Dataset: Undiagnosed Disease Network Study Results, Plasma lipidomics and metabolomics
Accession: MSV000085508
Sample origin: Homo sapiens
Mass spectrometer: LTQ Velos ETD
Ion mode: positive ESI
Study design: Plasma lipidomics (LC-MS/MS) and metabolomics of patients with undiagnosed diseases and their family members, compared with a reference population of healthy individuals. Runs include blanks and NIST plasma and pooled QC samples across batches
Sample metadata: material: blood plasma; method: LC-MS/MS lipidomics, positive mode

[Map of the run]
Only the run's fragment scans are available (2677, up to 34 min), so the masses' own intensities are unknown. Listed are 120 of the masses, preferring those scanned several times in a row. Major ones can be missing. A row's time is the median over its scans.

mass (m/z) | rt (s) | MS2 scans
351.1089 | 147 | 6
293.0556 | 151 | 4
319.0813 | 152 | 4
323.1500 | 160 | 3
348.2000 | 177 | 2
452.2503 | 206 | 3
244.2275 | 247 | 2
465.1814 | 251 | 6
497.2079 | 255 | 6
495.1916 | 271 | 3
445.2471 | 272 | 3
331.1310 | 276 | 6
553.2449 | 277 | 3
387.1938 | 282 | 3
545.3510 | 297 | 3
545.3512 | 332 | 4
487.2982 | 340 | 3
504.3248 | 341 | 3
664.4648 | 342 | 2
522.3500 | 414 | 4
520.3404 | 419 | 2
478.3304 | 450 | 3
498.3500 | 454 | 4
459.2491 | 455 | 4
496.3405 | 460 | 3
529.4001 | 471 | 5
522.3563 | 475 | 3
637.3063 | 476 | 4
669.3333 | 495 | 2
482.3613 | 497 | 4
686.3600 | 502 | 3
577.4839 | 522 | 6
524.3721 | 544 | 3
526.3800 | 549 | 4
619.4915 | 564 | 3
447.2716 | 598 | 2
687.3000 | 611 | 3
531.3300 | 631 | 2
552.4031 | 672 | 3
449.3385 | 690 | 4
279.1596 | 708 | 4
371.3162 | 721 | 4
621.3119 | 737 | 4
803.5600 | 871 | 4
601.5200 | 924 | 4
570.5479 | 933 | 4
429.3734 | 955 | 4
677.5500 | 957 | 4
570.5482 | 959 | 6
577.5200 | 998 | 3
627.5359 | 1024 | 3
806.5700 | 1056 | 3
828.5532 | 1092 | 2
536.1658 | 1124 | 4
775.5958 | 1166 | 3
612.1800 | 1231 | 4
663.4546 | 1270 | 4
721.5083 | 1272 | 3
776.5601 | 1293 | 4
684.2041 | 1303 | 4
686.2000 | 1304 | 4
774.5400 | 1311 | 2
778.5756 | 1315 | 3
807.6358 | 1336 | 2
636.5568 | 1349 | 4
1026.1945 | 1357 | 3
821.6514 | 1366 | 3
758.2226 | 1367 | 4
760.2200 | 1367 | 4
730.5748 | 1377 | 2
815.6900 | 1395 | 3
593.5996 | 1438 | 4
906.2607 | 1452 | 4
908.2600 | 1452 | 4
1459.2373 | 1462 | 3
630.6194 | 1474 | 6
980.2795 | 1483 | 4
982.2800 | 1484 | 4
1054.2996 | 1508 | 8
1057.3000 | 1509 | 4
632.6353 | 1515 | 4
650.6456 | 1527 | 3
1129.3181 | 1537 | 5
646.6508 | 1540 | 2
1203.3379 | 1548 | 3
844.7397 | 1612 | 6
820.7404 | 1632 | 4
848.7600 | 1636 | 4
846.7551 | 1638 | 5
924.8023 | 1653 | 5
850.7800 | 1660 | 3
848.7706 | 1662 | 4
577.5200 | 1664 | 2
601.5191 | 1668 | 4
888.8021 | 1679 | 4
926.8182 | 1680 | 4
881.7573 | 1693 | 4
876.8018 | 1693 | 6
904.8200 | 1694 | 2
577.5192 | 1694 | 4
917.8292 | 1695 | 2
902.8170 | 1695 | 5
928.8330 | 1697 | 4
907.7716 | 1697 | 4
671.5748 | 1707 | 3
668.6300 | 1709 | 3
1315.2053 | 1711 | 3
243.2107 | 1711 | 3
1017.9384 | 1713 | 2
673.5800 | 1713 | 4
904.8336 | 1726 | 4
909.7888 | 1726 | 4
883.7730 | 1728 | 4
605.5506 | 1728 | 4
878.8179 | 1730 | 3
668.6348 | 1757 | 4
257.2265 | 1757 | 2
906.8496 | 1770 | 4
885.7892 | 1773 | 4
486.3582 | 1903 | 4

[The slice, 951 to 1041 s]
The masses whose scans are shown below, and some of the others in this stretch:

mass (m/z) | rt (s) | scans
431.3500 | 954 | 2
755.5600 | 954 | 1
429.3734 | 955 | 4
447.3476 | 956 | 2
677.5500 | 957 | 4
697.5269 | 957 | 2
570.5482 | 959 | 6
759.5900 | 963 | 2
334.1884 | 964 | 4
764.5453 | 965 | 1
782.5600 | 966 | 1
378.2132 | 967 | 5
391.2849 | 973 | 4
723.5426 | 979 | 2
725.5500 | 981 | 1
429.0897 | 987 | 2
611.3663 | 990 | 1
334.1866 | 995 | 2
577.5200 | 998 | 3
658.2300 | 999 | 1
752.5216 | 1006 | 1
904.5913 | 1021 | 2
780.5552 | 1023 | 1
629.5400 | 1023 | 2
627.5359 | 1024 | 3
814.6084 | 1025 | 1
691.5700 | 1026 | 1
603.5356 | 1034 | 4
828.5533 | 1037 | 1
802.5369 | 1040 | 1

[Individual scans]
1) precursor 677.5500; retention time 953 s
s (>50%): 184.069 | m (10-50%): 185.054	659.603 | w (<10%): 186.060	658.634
Reads as inorganic or metal-containing ion. This scan alone may not settle the call. Confidence 0.73.

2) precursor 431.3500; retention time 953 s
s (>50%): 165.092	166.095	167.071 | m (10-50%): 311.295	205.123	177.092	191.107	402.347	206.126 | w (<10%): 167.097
Ion formula probably C28H47O3+. This scan alone may not settle the call. Confidence 0.77.
Peaks:
  165.092: C10H13O2+
  167.071: C9H11O3+
  177.092: C11H13O2+
  191.107: C12H15O2+
  205.123: C13H17O2+
  311.295: C20H39O2+
Possible structures for C28H46O3 [M+H]+ (probability):
  CC(=CCC1=C(O)C(C)=C(C)C(=O)C1=O)CCCC(C)CCCC(C)CCCC(C)C 0.18
  CC1=C(C)C2=C(CCC(C)(CCCC(C)CCCC(C)CCCC(C)C)O2)C(=O)C1=O 0.14
  none of these 0.68

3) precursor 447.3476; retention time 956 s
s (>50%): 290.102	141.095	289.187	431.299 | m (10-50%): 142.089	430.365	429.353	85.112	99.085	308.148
Ion formula probably C28H47O4+. This scan alone may not settle the call. Some main peaks are unassigned, so the spectrum may be mixed.

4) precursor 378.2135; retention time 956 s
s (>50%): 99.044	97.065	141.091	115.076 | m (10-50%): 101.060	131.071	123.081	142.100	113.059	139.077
Ranked ion formulas (unconfirmed): C17H32NO8+ 0.55. If right, neutral C17H28O8, [M+NH4]+. Assuming C17H32NO8+: fragments: 141.091 C8H13O2+, 131.071 C6H11O3+, 123.081 C8H11O+, 115.076 C6H11O2+, 113.059 C6H9O2+, 101.060 C5H9O2+, 99.044 C5H7O2+, 97.065 C6H9O+. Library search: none.

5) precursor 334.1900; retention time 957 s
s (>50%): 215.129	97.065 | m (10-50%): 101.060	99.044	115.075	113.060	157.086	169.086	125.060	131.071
Low-mass fragments fit 157.086 C8H13O3+, 131.071 C6H11O3+, 125.060 C7H9O2+, 113.060 C6H9O2+, 101.060 C5H9O2+. No formula scored well. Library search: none.

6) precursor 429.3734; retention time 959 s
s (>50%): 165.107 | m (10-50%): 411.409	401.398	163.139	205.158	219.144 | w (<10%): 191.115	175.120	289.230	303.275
The ion is C29H49O2+. This scan alone may not settle the call. Some main peaks are unassigned, so the spectrum may be mixed.

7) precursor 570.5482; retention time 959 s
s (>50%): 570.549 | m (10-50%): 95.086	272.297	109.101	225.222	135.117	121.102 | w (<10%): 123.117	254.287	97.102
Low-mass fragments fit 135.117 C10H15+, 123.117 C9H15+, 121.102 C9H13+, 109.101 C8H13+, 97.102 C7H13+, 95.086 C7H11+. No formula scored well. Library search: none.

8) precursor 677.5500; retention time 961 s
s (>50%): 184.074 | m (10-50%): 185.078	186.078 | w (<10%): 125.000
Reads as inorganic or metal-containing ion. This scan alone may not settle the call. Confidence 0.63.

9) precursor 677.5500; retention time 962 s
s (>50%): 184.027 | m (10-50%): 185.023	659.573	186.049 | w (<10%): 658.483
Reads as inorganic or metal-containing ion. This scan alone may not settle the call. Confidence 0.78.

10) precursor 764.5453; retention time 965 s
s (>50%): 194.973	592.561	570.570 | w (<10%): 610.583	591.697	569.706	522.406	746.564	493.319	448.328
Ion formula probably C40H79NO10P+. This scan alone may not settle the call. Confidence 0.71.

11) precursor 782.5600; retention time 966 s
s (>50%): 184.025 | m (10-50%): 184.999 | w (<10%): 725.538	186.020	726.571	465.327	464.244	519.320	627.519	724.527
Ion formula probably C44H79NO8P+. The selected precursor is its M+2 isotope peak. Confidence 0.55.

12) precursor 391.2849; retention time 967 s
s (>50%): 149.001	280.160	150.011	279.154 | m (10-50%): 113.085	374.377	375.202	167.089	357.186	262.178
Ion formula probably C24H39O4+. Some main peaks are unassigned, so the spectrum may be mixed.

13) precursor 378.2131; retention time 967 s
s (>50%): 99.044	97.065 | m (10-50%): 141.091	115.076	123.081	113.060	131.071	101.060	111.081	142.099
Ion formula probably C17H32NO8+. This spectrum alone may not be enough to confirm it. Confidence 0.62.
Peaks:
  97.065: C6H9O+
  99.044: C5H7O2+
  101.060: C5H9O2+
  111.081: C7H11O+
  113.060: C6H9O2+
  115.076: C6H11O2+
  123.081: C8H11O+
  131.071: C6H11O3+
  141.091: C8H13O2+

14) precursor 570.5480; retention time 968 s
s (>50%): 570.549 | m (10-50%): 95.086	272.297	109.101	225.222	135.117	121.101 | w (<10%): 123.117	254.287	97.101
Low-mass fragments fit 135.117 C10H15+, 123.117 C9H15+, 121.101 C9H13+, 109.101 C8H13+, 97.101 C7H13+, 95.086 C7H11+. No formula scored well. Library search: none.

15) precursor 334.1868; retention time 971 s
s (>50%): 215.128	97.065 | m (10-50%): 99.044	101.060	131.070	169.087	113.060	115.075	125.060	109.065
Ion formula probably C15H28NO7+. This spectrum alone may not be enough to confirm it. Confidence 0.81.
Peaks:
  97.065: C6H9O+
  99.044: C5H7O2+
  101.060: C5H9O2+
  109.065: C7H9O+
  113.060: C6H9O2+
  115.075: C6H11O2+
  125.060: C7H9O2+
  131.070: C6H11O3+
  169.087: C9H13O3+
  215.128: C11H19O4+

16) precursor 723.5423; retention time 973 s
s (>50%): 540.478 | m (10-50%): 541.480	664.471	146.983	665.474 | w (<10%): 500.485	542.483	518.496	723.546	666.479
C39H77N2NaO6P+; most likely C39H77N2O6P as [M+Na]+. No structure assigned. Confidence 0.99. Class: Sphingolipids.
Peaks:
  146.983: C2H5NaO4P+
  664.471: C36H68NNaO6P+ loss of C3H9N
  723.546: C39H77N2NaO6P+ (precursor)

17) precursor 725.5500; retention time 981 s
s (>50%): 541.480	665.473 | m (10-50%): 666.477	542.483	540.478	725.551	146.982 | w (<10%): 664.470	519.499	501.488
Likely the lipid SM 34:2;O2 (C39H77N2O6P, [M+Na]+). The selected precursor is its M+2 isotope peak. Confidence 0.73.

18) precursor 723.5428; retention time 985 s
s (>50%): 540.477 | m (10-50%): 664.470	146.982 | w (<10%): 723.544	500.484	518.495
A weak lead: SM 34:2;O2, C39H77N2O6P, [M+Na]+. Confidence 0.55.
Peaks:
  146.982: C2H5NaO4P+
  664.470: C36H68NNaO6P+ loss of C3H9N
  723.544: C39H77N2NaO6P+ (precursor)

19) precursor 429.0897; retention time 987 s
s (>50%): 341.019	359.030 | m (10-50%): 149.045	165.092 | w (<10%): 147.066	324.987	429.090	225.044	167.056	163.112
Reads as siloxane background ion. Confidence 0.95.

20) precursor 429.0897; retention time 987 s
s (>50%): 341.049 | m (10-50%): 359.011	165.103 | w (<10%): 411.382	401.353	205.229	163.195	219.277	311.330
Reads as siloxane background ion. This scan alone may not settle the call. Confidence 0.93.

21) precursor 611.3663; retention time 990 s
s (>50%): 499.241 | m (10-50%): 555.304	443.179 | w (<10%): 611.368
Ion formula probably C40H52O3P+. Confidence 0.66. Class: Benzene and substituted derivatives.
Peaks:
  443.179: C28H28O3P+
  499.241: C32H36O3P+
  555.304: C36H44O3P+ loss of C4H8
  611.368: C40H52O3P+ (precursor)
Possible structures for C40H51O3P [M+H]+ (probability):
  CC(C)(C)c1ccc(OP(Oc2ccc(-c3ccccc3)cc2)Oc2ccc(C(C)(C)C)cc2C(C)(C)C)c(C(C)(C)C)c1 (in silico) 0.10
  none of these 0.90

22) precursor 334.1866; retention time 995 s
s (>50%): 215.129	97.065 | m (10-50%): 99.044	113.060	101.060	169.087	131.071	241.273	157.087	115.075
Ion formula probably C15H28NO7+. This spectrum alone may not be enough to confirm it. Confidence 0.82.
Peaks:
  97.065: C6H9O+
  99.044: C5H7O2+
  101.060: C5H9O2+
  113.060: C6H9O2+
  115.075: C6H11O2+
  131.071: C6H11O3+
  157.087: C8H13O3+
  169.087: C9H13O3+
  215.129: C11H19O4+

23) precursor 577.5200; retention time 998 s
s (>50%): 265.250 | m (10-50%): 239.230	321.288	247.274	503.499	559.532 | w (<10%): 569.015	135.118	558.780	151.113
Ion formula probably C37H69O4+.

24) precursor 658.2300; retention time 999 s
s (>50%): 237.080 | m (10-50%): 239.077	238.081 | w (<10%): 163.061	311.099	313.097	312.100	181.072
Ranked ion formulas (unconfirmed): C37H40NO6S2+ 0.11. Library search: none.

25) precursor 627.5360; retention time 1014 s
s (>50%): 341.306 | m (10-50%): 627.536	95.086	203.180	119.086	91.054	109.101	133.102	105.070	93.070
Ion formula probably C41H71O4+.
Peaks:
  91.054: C7H7+
  93.070: C7H9+
  95.086: C7H11+
  105.070: C8H9+
  109.101: C8H13+
  119.086: C9H11+
  133.102: C10H13+
  203.180: C15H23+
  341.306: C21H41O3+
  627.536: C41H71O4+ (precursor)

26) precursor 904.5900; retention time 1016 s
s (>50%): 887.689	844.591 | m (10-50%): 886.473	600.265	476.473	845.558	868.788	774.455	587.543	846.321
Ion formula probably C47H87NO13P+. This scan alone may not settle the call.

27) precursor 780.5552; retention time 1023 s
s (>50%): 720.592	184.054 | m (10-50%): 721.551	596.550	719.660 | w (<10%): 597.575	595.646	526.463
Ion formula probably C44H79NO8P+. This scan alone may not settle the call.

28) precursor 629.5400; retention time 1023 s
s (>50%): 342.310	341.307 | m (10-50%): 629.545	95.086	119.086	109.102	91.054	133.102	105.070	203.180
Low-mass fragments fit 133.102 C10H13+, 119.086 C9H11+, 109.102 C8H13+, 105.070 C8H9+, 95.086 C7H11+, 91.054 C7H7+. No formula scored well. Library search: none.

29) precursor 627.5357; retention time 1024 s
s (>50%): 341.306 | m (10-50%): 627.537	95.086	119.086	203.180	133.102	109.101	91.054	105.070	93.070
Ion formula probably C41H71O4+.
Peaks:
  91.054: C7H7+
  93.070: C7H9+
  95.086: C7H11+
  105.070: C8H9+
  109.101: C8H13+
  119.086: C9H11+
  133.102: C10H13+
  203.180: C15H23+
  341.306: C21H41O3+
  627.537: C41H71O4+ (precursor)

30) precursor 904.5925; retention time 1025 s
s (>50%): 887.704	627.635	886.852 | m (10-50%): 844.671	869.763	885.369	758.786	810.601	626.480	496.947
Ion formula probably C47H87NO13P+. Some main peaks are unassigned, so the spectrum may be mixed.

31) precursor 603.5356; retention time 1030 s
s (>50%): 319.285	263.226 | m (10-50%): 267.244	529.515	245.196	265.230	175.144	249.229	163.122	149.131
Ion formula probably C39H71O4+.

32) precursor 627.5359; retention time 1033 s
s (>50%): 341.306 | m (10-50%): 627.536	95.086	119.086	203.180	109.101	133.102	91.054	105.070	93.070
Ion formula probably C41H71O4+.
Peaks:
  91.054: C7H7+
  93.070: C7H9+
  95.086: C7H11+
  105.070: C8H9+
  109.101: C8H13+
  119.086: C9H11+
  133.102: C10H13+
  203.180: C15H23+
  341.306: C21H41O3+
  627.536: C41H71O4+ (precursor)

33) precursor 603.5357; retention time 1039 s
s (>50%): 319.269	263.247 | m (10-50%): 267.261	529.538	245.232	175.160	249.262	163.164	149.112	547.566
Ion formula probably C39H71O4+.

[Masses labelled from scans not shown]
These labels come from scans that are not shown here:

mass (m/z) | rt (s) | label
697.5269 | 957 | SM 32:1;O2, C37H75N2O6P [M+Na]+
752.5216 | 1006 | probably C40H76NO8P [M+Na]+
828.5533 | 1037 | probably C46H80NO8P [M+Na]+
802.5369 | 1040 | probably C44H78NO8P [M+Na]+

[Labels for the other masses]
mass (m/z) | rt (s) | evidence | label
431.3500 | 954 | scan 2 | tentatively C28H47O3+
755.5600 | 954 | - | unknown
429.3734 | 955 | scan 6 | probably C29H49O2+ (the spectrum may be mixed)
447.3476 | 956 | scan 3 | tentatively C28H47O4+ (the spectrum may be mixed)
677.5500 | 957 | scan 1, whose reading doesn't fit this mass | unknown
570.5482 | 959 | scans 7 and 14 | unknown
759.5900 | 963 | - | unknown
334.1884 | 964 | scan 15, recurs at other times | tentatively C15H28NO7+ (perhaps background, or a peak's tail)
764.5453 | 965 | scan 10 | tentatively C40H79NO10P+
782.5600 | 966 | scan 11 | perhaps an isotope peak of C44H79NO8P+
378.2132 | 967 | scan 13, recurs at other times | tentatively C17H32NO8+ (perhaps background, or a peak's tail)
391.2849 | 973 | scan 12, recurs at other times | tentatively C24H39O4+ (the spectrum may be mixed) (perhaps background, or a peak's tail)
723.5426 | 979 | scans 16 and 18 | tentatively SM 34:2;O2, C39H77N2O6P [M+Na]+
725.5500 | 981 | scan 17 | perhaps an isotope peak of C39H77N2NaO6P+
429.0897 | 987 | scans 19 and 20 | probably a siloxane background ion
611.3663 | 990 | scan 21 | tentatively C40H52O3P+
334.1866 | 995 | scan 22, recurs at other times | tentatively C15H28NO7+ (perhaps background, or a peak's tail)
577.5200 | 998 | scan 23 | tentatively C37H69O4+
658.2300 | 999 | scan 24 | unknown
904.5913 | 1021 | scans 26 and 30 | tentatively C47H87NO13P+
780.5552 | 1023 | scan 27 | tentatively C44H79NO8P+
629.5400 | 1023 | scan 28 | unknown
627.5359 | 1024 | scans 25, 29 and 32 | tentatively C41H71O4+
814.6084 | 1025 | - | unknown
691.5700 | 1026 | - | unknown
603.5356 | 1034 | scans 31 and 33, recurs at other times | tentatively C39H71O4+ (perhaps background, or a peak's tail)